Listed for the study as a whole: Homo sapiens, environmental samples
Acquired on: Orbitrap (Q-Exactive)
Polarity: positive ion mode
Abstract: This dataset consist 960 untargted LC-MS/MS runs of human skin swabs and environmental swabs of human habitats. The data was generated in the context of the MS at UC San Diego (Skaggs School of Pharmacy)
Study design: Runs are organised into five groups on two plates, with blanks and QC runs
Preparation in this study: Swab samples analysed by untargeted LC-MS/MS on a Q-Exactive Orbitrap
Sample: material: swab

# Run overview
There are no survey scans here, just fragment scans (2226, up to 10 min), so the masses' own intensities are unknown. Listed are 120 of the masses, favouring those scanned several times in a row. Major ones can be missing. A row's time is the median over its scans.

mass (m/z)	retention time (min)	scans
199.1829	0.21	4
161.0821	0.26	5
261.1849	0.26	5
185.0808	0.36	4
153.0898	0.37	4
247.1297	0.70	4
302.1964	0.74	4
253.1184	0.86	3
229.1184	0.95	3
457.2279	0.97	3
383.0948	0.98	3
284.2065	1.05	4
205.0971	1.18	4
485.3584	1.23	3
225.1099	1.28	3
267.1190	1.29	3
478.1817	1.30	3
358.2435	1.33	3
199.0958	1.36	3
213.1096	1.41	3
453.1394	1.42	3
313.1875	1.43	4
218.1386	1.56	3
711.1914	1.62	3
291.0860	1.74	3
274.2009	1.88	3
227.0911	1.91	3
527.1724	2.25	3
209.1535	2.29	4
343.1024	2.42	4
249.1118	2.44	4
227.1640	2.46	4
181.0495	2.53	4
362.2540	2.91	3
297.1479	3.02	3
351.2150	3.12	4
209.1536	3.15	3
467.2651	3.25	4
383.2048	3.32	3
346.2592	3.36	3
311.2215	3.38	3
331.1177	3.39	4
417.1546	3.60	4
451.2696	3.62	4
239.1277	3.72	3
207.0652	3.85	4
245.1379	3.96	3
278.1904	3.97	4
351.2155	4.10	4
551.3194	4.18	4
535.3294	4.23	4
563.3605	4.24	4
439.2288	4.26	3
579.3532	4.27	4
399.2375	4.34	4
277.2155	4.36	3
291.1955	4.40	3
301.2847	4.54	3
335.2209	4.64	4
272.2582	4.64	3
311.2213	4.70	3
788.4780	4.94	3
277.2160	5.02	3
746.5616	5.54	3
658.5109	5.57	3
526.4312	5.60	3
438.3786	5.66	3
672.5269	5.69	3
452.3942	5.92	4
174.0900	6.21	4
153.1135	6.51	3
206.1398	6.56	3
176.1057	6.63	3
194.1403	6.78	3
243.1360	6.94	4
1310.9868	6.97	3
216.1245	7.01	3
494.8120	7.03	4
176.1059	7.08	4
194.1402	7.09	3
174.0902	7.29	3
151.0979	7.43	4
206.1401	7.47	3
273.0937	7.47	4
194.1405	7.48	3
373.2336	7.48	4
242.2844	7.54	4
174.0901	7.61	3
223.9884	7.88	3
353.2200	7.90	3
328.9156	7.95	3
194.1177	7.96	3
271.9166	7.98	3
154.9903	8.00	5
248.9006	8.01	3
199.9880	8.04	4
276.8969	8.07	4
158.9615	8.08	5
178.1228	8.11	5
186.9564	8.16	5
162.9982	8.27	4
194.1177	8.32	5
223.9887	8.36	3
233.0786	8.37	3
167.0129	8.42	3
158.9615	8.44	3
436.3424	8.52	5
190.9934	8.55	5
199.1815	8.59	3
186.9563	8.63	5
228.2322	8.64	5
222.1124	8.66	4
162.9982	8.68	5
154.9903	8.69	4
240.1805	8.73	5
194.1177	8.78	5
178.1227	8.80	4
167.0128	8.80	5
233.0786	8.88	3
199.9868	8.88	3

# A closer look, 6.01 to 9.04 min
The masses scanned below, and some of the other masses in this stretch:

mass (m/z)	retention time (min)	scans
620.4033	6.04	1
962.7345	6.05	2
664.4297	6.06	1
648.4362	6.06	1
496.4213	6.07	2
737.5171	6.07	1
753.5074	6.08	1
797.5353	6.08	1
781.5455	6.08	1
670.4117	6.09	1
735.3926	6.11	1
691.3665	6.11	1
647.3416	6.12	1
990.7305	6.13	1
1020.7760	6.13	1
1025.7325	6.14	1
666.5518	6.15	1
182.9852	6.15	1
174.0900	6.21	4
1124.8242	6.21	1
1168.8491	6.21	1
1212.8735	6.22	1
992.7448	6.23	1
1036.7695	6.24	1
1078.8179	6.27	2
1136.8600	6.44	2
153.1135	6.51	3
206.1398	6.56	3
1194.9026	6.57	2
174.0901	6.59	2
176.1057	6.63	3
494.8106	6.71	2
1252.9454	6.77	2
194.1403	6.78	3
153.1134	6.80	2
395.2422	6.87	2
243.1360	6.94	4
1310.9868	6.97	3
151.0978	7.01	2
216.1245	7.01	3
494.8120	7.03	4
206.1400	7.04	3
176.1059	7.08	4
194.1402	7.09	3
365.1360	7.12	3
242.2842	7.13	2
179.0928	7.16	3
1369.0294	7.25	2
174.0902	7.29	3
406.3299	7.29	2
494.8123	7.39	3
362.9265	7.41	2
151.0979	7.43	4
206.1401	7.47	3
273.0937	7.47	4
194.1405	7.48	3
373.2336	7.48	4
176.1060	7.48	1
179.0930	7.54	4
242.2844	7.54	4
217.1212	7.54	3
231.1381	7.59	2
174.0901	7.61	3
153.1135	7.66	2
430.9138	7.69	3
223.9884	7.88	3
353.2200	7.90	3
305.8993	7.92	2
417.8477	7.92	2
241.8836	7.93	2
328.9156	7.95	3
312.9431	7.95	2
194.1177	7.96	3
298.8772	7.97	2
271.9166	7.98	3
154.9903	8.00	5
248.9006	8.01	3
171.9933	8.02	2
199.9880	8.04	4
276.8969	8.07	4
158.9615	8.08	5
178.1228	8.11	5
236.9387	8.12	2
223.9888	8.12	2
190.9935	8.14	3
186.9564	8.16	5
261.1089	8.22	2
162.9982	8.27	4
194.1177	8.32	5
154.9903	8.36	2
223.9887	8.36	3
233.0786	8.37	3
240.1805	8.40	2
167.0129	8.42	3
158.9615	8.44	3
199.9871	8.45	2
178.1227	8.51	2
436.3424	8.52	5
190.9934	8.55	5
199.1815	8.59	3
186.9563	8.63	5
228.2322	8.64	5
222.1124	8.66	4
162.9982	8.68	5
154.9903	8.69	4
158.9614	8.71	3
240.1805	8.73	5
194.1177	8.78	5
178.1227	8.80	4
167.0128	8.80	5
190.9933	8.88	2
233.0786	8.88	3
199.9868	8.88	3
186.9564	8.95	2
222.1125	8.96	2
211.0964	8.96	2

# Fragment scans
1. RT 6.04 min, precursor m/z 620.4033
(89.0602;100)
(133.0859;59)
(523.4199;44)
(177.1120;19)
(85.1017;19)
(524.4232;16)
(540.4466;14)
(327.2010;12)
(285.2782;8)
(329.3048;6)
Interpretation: Mass differences fit SO3 to 540.4466. [M+NH4]+ of C28H58O11S; probably CCCCCCCCCCCCCCOCCOCCOCCOCCOCCOCCOCCOS(=O)(=O)O or a near isomer. (p = 0.71)

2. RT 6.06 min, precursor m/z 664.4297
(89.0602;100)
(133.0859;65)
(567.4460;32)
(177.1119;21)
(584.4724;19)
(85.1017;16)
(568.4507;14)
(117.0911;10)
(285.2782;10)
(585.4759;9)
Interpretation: Mass differences fit SO3 to 584.4724. Assigned ions: 133.0859 C6H13O3+, 89.0602 C4H9O2+. C30H66NO12S+; most likely C30H62O12S as [M+NH4]+. No structure assigned. (p = 0.90). Class: Organic sulfuric acids and derivatives.
Chance of each structure for C30H62O12S [M+NH4]+: CCCCCCCCCCCCCCOCCOCCOCCOCCOCCOCCOCCOCCOS(=O)(=O)O, p=50% | something else, p=50%

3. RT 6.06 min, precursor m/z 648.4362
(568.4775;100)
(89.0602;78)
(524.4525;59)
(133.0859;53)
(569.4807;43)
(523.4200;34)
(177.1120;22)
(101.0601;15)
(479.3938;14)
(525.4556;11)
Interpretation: Fragments with one fitting formula: 133.0859 C6H13O3+, 101.0601 C5H9O2+, 89.0602 C4H9O2+. No formula scored well. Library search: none.

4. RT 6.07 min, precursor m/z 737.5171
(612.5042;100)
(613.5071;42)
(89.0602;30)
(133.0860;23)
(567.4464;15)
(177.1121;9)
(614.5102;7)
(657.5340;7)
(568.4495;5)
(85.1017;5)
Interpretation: Fragments with one fitting formula: 133.0860 C6H13O3+, 89.0602 C4H9O2+, 85.1017 C6H13+. No formula scored well. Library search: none.

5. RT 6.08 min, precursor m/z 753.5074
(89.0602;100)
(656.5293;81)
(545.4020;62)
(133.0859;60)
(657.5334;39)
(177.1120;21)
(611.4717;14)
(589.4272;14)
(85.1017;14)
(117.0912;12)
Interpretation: Fragments with one fitting formula: 133.0859 C6H13O3+, 117.0912 C6H13O2+, 89.0602 C4H9O2+, 85.1017 C6H13+. No formula scored well. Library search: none.

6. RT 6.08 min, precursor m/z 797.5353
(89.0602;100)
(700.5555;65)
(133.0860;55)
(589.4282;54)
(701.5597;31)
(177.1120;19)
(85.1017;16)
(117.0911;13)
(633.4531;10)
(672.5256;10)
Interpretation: Fragments with one fitting formula: 133.0860 C6H13O3+, 117.0911 C6H13O2+, 89.0602 C4H9O2+, 85.1017 C6H13+. No formula scored well. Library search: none.

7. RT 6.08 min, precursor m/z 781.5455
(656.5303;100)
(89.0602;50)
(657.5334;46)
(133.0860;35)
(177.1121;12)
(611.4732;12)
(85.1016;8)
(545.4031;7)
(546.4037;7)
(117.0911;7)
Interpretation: Fragments with one fitting formula: 133.0860 C6H13O3+, 117.0911 C6H13O2+, 89.0602 C4H9O2+, 85.1016 C6H13+. No formula scored well. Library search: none.

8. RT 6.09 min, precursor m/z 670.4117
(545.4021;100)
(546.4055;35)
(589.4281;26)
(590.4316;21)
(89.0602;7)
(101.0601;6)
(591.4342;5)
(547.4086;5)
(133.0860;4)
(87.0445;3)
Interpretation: Fragments with one fitting formula: 101.0601 C5H9O2+, 89.0602 C4H9O2+. No formula scored well. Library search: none.

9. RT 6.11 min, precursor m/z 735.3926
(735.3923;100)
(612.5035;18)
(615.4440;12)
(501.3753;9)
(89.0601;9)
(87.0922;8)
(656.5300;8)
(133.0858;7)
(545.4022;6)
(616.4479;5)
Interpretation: Fragments with one fitting formula: 89.0601 C4H9O2+, 87.0922 C4H11N2+. No formula scored well. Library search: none.

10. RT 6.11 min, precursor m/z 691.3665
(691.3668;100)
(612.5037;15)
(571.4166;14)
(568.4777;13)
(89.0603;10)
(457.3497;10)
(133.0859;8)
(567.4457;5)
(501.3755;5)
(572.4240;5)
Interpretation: Appears at about the same time as scan 2, and the two masses fit one molecule, C30H62O12S, as [M+NH4]+ there and [M+2Na-H]+ here. Without that clue: Fragments with one fitting formula: 133.0859 C6H13O3+, 89.0603 C4H9O2+. No formula scored well. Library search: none.

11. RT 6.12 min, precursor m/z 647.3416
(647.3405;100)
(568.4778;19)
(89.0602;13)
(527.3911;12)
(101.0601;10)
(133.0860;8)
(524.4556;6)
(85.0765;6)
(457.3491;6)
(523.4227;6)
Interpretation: Appears at about the same time as scan 1, and the two masses fit one molecule, C28H58O11S, as [M+NH4]+ there and [M+2Na-H]+ here. Going by this scan only: Fragments with one fitting formula: 133.0860 C6H13O3+, 101.0601 C5H9O2+, 89.0602 C4H9O2+, 85.0765 C4H9N2+. No formula scored well. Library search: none.

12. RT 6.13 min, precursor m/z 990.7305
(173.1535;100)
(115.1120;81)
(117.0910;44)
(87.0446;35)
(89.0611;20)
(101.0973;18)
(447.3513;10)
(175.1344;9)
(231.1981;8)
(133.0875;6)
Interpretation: Fragments with one fitting formula: 117.0910 C6H13O2+, 115.1120 C7H15O+, 87.0446 C4H7O2+. No formula scored well. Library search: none.

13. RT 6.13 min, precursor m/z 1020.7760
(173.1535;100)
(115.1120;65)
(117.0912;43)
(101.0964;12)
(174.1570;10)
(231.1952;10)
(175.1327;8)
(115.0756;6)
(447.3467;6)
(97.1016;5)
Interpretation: Fragment formulas: 173.1535 C10H21O2+, 115.1120 C7H15O+. Ion formula probably C52H110NO17+. (p = 0.64).
Chance of each structure for C52H106O17 [M+NH4]+: CCCCOCC(C)OCC(C)OCC(C)OCC(C)OCC(C)OCC(C)OCC(C)OCC(C)OCC(C)OCC(C)OCC(C)OCC(C)OCC(C)OCC(C)OCC(C)OCC(C)O, p=48% | something else, p=52%

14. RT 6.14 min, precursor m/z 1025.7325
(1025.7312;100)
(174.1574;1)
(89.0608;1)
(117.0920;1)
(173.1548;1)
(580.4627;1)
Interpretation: Ion formula probably C52H106NaO17+. Another ion of the same compound would help confirm this.

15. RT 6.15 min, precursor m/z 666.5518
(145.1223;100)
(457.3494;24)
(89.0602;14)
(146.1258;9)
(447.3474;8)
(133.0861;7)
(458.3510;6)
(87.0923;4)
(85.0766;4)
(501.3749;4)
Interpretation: Fragments with one fitting formula: 145.1223 C8H17O2+, 133.0861 C6H13O3+, 89.0602 C4H9O2+. No formula scored well. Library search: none.

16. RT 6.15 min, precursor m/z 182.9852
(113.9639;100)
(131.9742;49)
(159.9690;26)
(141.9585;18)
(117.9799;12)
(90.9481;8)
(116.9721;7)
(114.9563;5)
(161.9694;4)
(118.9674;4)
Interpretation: Reads as inorganic or metal-containing ion. (p = 0.80)

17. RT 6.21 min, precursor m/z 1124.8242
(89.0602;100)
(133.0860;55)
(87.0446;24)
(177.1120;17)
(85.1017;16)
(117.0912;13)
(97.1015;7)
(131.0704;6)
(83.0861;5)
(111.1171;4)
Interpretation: Tentatively CCCCCCCCCCCCCCCCCCOCCOCCOCCOCCOCCOCCOCCOCCOCCOCCOCCOCCOCCOCCOCCOCCOCCOCCOCCO or a related isomer (C56H114O20, [M+NH4]+). (p = 0.51).
Chance of each structure for C56H114O20 [M+NH4]+: CCCCCCCCCCCCCCCCCCOCCOCCOCCOCCOCCOCCOCCOCCOCCOCCOCCOCCOCCOCCOCCOCCOCCOCCOCCO, p=41% | something else, p=59%

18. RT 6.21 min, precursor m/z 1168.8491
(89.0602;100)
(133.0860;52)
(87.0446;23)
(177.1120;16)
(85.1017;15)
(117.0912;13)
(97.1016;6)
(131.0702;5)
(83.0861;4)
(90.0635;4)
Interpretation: Peaks explained: 177.1120 C8H17O4+, 133.0860 C6H13O3+, 117.0912 C6H13O2+, 89.0602 C4H9O2+, 87.0446 C4H7O2+, 85.1017 C6H13+. Tentatively CCCCCCCCCCCCCCCCCCOCCOCCOCCOCCOCCOCCOCCOCCOCCOCCOCCOCCOCCOCCOCCOCCOCCOCCOCCOCCO or a related isomer (C58H118O21, [M+NH4]+). (p = 0.53)

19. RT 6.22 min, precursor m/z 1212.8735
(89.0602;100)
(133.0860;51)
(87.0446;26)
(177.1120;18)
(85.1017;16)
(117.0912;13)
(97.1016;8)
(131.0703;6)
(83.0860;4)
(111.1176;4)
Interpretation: C60H126NO22+; most likely C60H122O22 as [M+NH4]+. No structure assigned. (p = 0.81).
Chance of each structure for C60H122O22 [M+NH4]+: CCCCCCCCCCCCCCCCCCOCCOCCOCCOCCOCCOCCOCCOCCOCCOCCOCCOCCOCCOCCOCCOCCOCCOCCOCCOCCOCCO, p=42% | something else, p=58%

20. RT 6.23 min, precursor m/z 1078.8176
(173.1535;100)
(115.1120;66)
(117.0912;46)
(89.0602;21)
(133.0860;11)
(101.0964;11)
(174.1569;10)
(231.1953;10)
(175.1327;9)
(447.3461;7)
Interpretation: Fragments with one fitting formula: 133.0860 C6H13O3+, 117.0912 C6H13O2+, 115.1120 C7H15O+, 101.0964 C6H13O+, 89.0602 C4H9O2+. No formula scored well. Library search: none.

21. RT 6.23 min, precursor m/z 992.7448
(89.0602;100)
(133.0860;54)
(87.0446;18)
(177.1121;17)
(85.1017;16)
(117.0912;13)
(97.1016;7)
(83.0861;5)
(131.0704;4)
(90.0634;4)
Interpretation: Assigned ions: 177.1121 C8H17O4+, 133.0860 C6H13O3+, 89.0602 C4H9O2+, 87.0446 C4H7O2+. Tentatively CCCCCCCCCCCCCCCCCCOCCOCCOCCOCCOCCOCCOCCOCCOCCOCCOCCOCCOCCOCCOCCOCCO or a related isomer (C50H102O17, [M+NH4]+). (p = 0.53)

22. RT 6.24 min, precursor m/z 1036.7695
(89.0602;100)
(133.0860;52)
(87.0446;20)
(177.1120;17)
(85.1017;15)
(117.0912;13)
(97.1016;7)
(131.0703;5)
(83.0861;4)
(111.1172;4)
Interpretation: Fragment formulas: 133.0860 C6H13O3+, 89.0602 C4H9O2+, 87.0446 C4H7O2+. C52H110NO18+; most likely C52H106O18 as [M+NH4]+. No structure assigned. (p = 0.84).
Chance of each structure for C52H106O18 [M+NH4]+: CCCCCCCCCCCCCCCCCCOCCOCCOCCOCCOCCOCCOCCOCCOCCOCCOCCOCCOCCOCCOCCOCCOCCO, p=48% | something else, p=52%

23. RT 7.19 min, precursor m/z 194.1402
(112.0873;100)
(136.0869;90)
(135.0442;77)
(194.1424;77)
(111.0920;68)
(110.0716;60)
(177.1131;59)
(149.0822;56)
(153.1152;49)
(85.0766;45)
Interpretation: Mass differences fit NH3 to 177.1131, C2H7N to 149.0822. Fragments with one fitting formula: 149.0822 C7H9N4+, 136.0869 C7H10N3+, 111.0920 C6H11N2+, 85.0766 C4H9N2+. No formula scored well. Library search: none.

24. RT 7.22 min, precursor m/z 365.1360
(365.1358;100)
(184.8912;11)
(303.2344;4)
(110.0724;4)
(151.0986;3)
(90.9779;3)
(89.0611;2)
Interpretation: Ion formula probably C20H22NaO5+. This scan alone may not settle the call.

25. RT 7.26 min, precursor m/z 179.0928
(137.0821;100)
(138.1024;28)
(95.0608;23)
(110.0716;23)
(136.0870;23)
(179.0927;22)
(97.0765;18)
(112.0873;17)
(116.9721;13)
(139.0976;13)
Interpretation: Mass differences fit C2H2O to 137.0821, HNCO to 136.0870. C8H11N4O+; most likely C8H10N4O as [M+H]+. No structure assigned. (p = 0.83)

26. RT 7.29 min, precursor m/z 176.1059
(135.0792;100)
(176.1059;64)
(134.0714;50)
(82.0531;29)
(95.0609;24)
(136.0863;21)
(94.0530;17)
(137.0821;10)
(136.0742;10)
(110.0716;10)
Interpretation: Ion formula probably C11H14NO+. This scan alone may not settle the call.

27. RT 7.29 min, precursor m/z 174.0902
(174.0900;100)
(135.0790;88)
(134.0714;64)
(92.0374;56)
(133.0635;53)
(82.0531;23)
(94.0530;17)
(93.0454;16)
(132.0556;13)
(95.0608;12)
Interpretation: Fragments with one fitting formula: 134.0714 C7H8N3+, 132.0556 C7H6N3+. No formula scored well. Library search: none.

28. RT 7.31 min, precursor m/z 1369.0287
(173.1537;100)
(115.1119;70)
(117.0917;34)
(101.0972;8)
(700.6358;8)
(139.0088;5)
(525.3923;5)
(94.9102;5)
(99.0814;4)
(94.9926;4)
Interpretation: Fragments with one fitting formula: 173.1537 C10H21O2+, 117.0917 C6H13O2+, 115.1119 C7H15O+. No formula scored well. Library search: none.

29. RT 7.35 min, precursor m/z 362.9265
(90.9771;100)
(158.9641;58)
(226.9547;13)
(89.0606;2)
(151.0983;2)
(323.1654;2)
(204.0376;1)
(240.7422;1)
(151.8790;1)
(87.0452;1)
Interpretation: Reads as salt cluster ion. (p = 0.94)

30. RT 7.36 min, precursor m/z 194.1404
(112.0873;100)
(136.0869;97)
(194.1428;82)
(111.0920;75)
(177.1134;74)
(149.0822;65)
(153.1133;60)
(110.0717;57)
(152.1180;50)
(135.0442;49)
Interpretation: Mass differences fit NH3 to 177.1134, C2H7N to 149.0822. Fragments with one fitting formula: 153.1133 C7H13N4+, 152.1180 C8H14N3+, 149.0822 C7H9N4+, 136.0869 C7H10N3+, 111.0920 C6H11N2+. Candidate ion formulas, none certain: C9H16N5+, score 0.85. Top candidate: [M+H]+ of C9H15N5. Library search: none.

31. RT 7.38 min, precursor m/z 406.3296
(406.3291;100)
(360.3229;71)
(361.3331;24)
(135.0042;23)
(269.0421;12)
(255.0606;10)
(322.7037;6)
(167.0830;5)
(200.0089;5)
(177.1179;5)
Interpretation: C23H45NNaO3+; most likely C23H45NO3 as [M+Na]+. No structure assigned. This scan alone may not settle the call. (p = 0.71).
Chance of each structure for C23H45NO3 [M+Na]+: Serinolamide A, CCCCCCCCCCCCCC=CCCC(=O)N(C)C(CO)COC, p=26% | 11-(dodecanoylamino)undecanoic acid, CCCCCCCCCCCC(=O)NCCCCCCCCCCC(=O)O, p=3% | something else, p=71%

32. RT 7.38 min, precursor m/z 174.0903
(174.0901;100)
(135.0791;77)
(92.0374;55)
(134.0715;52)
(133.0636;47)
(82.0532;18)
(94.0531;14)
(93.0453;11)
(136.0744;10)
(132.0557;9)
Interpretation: Fragments with one fitting formula: 134.0715 C7H8N3+, 132.0557 C7H6N3+. No formula scored well. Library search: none.

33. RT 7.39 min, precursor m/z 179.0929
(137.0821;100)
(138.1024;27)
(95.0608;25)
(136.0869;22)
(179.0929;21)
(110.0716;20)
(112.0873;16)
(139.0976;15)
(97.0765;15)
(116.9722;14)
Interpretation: Mass differences fit C2H2O to 137.0821, HNCO to 136.0869. Assigned ions: 137.0821 C6H9N4+, 136.0869 C7H10N3+, 112.0873 C5H10N3+, 110.0716 C5H8N3+, 97.0765 C5H9N2+, 95.0608 C5H7N2+. C8H11N4O+; most likely C8H10N4O as [M+H]+. No structure assigned. (p = 0.83)

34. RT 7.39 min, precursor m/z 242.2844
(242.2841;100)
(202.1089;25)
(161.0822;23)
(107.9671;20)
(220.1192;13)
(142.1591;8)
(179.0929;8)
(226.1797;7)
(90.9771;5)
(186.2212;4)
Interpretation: Mass differences fit C4H8 to 186.2212. Fragment formulas: 186.2212 C12H28N+, 142.1591 C9H20N+. Ion formula probably C16H36N+.

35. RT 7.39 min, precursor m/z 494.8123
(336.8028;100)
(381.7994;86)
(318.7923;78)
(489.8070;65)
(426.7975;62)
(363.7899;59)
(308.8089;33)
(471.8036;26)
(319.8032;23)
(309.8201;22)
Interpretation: Reads as inorganic or metal-containing ion. (p = 0.80)

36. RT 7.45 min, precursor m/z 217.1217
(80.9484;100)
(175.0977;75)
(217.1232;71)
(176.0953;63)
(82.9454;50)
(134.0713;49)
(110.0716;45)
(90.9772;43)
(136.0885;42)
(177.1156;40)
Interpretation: No formula scored well. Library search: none.

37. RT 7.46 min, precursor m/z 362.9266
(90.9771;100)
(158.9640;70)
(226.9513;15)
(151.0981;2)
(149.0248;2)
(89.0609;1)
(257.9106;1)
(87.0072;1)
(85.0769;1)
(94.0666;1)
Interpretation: Reads as salt cluster ion. (p = 0.94)

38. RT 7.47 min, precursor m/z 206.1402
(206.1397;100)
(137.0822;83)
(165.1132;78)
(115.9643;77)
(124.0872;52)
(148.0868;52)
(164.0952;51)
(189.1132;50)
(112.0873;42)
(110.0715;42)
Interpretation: Mass differences fit NH3 to 189.1132. Assigned product ions: 189.1132 C10H13N4+, 165.1132 C8H13N4+, 148.0868 C8H10N3+, 137.0822 C6H9N4+, 124.0872 C6H10N3+, 112.0873 C5H10N3+. Ion formula probably C10H16N5+. (p = 0.68)

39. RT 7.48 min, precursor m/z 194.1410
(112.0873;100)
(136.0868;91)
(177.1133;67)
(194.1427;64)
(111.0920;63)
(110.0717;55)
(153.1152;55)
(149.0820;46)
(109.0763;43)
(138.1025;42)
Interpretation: Fragments with one fitting formula: 138.1025 C7H12N3+, 136.0868 C7H10N3+, 111.0920 C6H11N2+, 109.0763 C6H9N2+. No formula scored well. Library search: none.

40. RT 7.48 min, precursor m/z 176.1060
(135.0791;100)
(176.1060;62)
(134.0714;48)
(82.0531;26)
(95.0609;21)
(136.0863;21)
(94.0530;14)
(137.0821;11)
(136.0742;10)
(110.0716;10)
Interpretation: Ion formula probably C11H14NO+. This scan alone may not settle the call.

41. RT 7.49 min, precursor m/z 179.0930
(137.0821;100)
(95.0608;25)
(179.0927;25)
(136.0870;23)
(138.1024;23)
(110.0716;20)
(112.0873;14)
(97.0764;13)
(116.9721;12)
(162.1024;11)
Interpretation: Mass differences fit C2H2O to 137.0821, HNCO to 136.0870. C8H11N4O+; most likely C8H10N4O as [M+H]+. No structure assigned. (p = 0.83)

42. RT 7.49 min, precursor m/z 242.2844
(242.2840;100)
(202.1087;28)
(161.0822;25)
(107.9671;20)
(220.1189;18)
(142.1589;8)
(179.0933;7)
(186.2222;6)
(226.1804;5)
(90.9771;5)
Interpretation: Mass differences fit C4H8 to 186.2222. Assigned ions: 186.2222 C12H28N+, 142.1589 C9H20N+. Ion formula probably C16H36N+.

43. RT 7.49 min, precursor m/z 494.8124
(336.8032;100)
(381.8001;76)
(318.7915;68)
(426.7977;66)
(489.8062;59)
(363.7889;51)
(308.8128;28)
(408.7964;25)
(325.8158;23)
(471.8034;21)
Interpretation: Reads as inorganic or metal-containing ion. (p = 0.80)

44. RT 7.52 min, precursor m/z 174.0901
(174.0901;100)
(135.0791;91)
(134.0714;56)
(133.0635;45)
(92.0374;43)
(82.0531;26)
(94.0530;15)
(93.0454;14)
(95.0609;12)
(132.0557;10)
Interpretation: Fragments with one fitting formula: 134.0714 C7H8N3+, 132.0557 C7H6N3+. No formula scored well. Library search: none.

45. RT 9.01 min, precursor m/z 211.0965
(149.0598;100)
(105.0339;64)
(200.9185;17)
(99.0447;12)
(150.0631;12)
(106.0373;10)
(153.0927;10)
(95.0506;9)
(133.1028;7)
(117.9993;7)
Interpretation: Tentatively 2-(2-Hydroxyethoxy)ethyl benzoate, O=C(OCCOCCO)c1ccccc1 (C11H14O4, [M+H]+). (p = 0.54). Class: Benzene and substituted derivatives.
Chance of each structure for C11H14O4 [M+H]+: 2-(2-Hydroxyethoxy)ethyl benzoate, O=C(OCCOCCO)c1ccccc1, p=54% | something else, p=46%

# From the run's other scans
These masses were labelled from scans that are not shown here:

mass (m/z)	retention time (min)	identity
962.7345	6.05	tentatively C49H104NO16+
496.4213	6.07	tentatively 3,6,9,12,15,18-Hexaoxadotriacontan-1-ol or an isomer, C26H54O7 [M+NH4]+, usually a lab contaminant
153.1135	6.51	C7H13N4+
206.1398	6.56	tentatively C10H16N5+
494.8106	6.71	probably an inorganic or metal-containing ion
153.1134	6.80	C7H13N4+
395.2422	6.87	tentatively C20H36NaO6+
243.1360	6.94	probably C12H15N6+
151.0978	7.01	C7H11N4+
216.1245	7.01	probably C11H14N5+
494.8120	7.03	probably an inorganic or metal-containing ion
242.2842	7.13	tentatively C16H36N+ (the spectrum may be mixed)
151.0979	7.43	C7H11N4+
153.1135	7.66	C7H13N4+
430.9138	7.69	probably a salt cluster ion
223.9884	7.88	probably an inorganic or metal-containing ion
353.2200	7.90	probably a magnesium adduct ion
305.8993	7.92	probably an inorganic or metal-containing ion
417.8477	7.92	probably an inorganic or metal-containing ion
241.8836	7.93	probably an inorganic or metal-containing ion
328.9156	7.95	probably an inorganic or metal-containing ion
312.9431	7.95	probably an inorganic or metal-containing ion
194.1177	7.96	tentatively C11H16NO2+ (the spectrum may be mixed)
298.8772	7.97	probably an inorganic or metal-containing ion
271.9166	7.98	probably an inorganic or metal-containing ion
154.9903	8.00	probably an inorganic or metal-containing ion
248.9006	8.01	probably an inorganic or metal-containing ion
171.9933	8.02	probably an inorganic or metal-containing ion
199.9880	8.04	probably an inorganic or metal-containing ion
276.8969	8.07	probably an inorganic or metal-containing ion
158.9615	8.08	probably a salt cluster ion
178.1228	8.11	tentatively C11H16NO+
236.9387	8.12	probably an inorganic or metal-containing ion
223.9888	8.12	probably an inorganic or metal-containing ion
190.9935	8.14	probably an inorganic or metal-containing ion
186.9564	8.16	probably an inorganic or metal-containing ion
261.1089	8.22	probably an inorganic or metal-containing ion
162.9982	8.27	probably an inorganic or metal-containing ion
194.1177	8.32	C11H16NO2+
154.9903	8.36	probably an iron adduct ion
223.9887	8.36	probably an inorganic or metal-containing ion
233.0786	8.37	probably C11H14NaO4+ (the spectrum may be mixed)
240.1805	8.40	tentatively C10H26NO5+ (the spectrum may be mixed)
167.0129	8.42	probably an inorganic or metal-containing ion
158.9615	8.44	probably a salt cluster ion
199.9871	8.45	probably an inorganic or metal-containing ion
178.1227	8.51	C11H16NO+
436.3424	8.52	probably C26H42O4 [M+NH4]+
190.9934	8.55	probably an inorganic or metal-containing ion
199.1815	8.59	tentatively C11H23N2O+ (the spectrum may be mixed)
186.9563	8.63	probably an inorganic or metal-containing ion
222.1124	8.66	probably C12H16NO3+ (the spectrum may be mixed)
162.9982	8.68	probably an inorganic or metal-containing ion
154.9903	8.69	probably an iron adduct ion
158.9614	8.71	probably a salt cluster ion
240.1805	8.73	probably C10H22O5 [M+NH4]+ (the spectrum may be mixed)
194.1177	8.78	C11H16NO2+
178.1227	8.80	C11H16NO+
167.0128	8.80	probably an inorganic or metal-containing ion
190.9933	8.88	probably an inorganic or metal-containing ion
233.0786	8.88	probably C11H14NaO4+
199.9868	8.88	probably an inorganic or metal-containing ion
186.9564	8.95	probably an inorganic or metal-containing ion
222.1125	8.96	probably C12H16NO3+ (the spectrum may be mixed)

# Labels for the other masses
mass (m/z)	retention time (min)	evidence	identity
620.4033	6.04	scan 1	likely CCCCCCCCCCCCCCOCCOCCOCCOCCOCCOCCOCCOS(=O)(=O)O or an isomer, C28H58O11S [M+NH4]+, usually a lab contaminant
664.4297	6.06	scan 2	probably C30H62O12S [M+NH4]+
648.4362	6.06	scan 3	no label
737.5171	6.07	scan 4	no label
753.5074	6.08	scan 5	no label
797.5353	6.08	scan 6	no label
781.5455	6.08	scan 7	no label
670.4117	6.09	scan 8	no label
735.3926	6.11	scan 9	no label
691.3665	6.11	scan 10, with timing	probably [M+2Na-H]+ of the molecule that gives 664.4297 (C30H62O12S)
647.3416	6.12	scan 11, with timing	probably [M+2Na-H]+ of the molecule that gives 620.4033 (C28H58O11S), usually a lab contaminant
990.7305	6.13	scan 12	no label
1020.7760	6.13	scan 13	tentatively C52H110NO17+
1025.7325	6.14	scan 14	tentatively C52H106NaO17+
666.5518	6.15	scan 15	no label
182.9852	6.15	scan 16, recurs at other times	probably an inorganic or metal-containing ion (perhaps background, or a peak's tail)
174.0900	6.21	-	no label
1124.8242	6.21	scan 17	tentatively CCCCCCCCCCCCCCCCCCOCCOCCOCCOCCOCCOCCOCCOCCOCCOCCOCCOCCOCCOCCOCCOCCOCCOCCOCCO or an isomer, C56H114O20 [M+NH4]+, usually a lab contaminant
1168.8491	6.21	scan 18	tentatively CCCCCCCCCCCCCCCCCCOCCOCCOCCOCCOCCOCCOCCOCCOCCOCCOCCOCCOCCOCCOCCOCCOCCOCCOCCOCCO or an isomer, C58H118O21 [M+NH4]+, usually a lab contaminant
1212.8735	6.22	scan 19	probably C60H122O22 [M+NH4]+
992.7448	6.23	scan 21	tentatively CCCCCCCCCCCCCCCCCCOCCOCCOCCOCCOCCOCCOCCOCCOCCOCCOCCOCCOCCOCCOCCOCCO or an isomer, C50H102O17 [M+NH4]+, usually a lab contaminant
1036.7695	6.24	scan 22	probably C52H106O18 [M+NH4]+, in a PEG-type series, so probably a contaminant
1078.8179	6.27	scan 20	no label
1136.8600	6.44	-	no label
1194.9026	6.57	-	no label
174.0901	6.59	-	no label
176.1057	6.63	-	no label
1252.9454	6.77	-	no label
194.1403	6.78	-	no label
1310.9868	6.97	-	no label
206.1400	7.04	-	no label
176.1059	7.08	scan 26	tentatively C11H14NO+
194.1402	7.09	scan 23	no label
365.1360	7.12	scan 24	tentatively C20H22NaO5+
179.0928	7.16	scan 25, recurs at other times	probably C8H10N4O [M+H]+ (perhaps background, or a peak's tail)
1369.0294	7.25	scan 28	no label
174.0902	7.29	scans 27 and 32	no label
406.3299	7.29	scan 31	probably C23H45NO3 [M+Na]+
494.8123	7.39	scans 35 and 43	probably an inorganic or metal-containing ion
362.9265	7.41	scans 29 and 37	probably a salt cluster ion
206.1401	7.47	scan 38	tentatively C10H16N5+
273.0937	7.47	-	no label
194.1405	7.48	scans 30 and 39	no label
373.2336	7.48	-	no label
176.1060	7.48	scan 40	tentatively C11H14NO+
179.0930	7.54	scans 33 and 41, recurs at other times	probably C8H10N4O [M+H]+ (perhaps background, or a peak's tail)
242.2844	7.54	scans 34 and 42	tentatively C16H36N+
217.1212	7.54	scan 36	no label
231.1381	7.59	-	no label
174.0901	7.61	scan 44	no label
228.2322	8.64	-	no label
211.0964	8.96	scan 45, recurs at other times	tentatively 2-(2-Hydroxyethoxy)ethyl benzoate, C11H14O4 [M+H]+, usually a lab contaminant (perhaps background, or a peak's tail)

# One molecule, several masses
- At 6.04 min, 2 masses probably come from one molecule, likely CCCCCCCCCCCCCCOCCOCCOCCOCCOCCOCCOCCOS(=O)(=O)O or an isomer (C28H58O11S), usually a lab contaminant: 620.4033 [M+NH4]+ and 647.3416 [M+2Na-H]+.
- At 6.06 min, 2 masses probably come from one molecule, C30H62O12S: 664.4297 [M+NH4]+ and 691.3665 [M+2Na-H]+.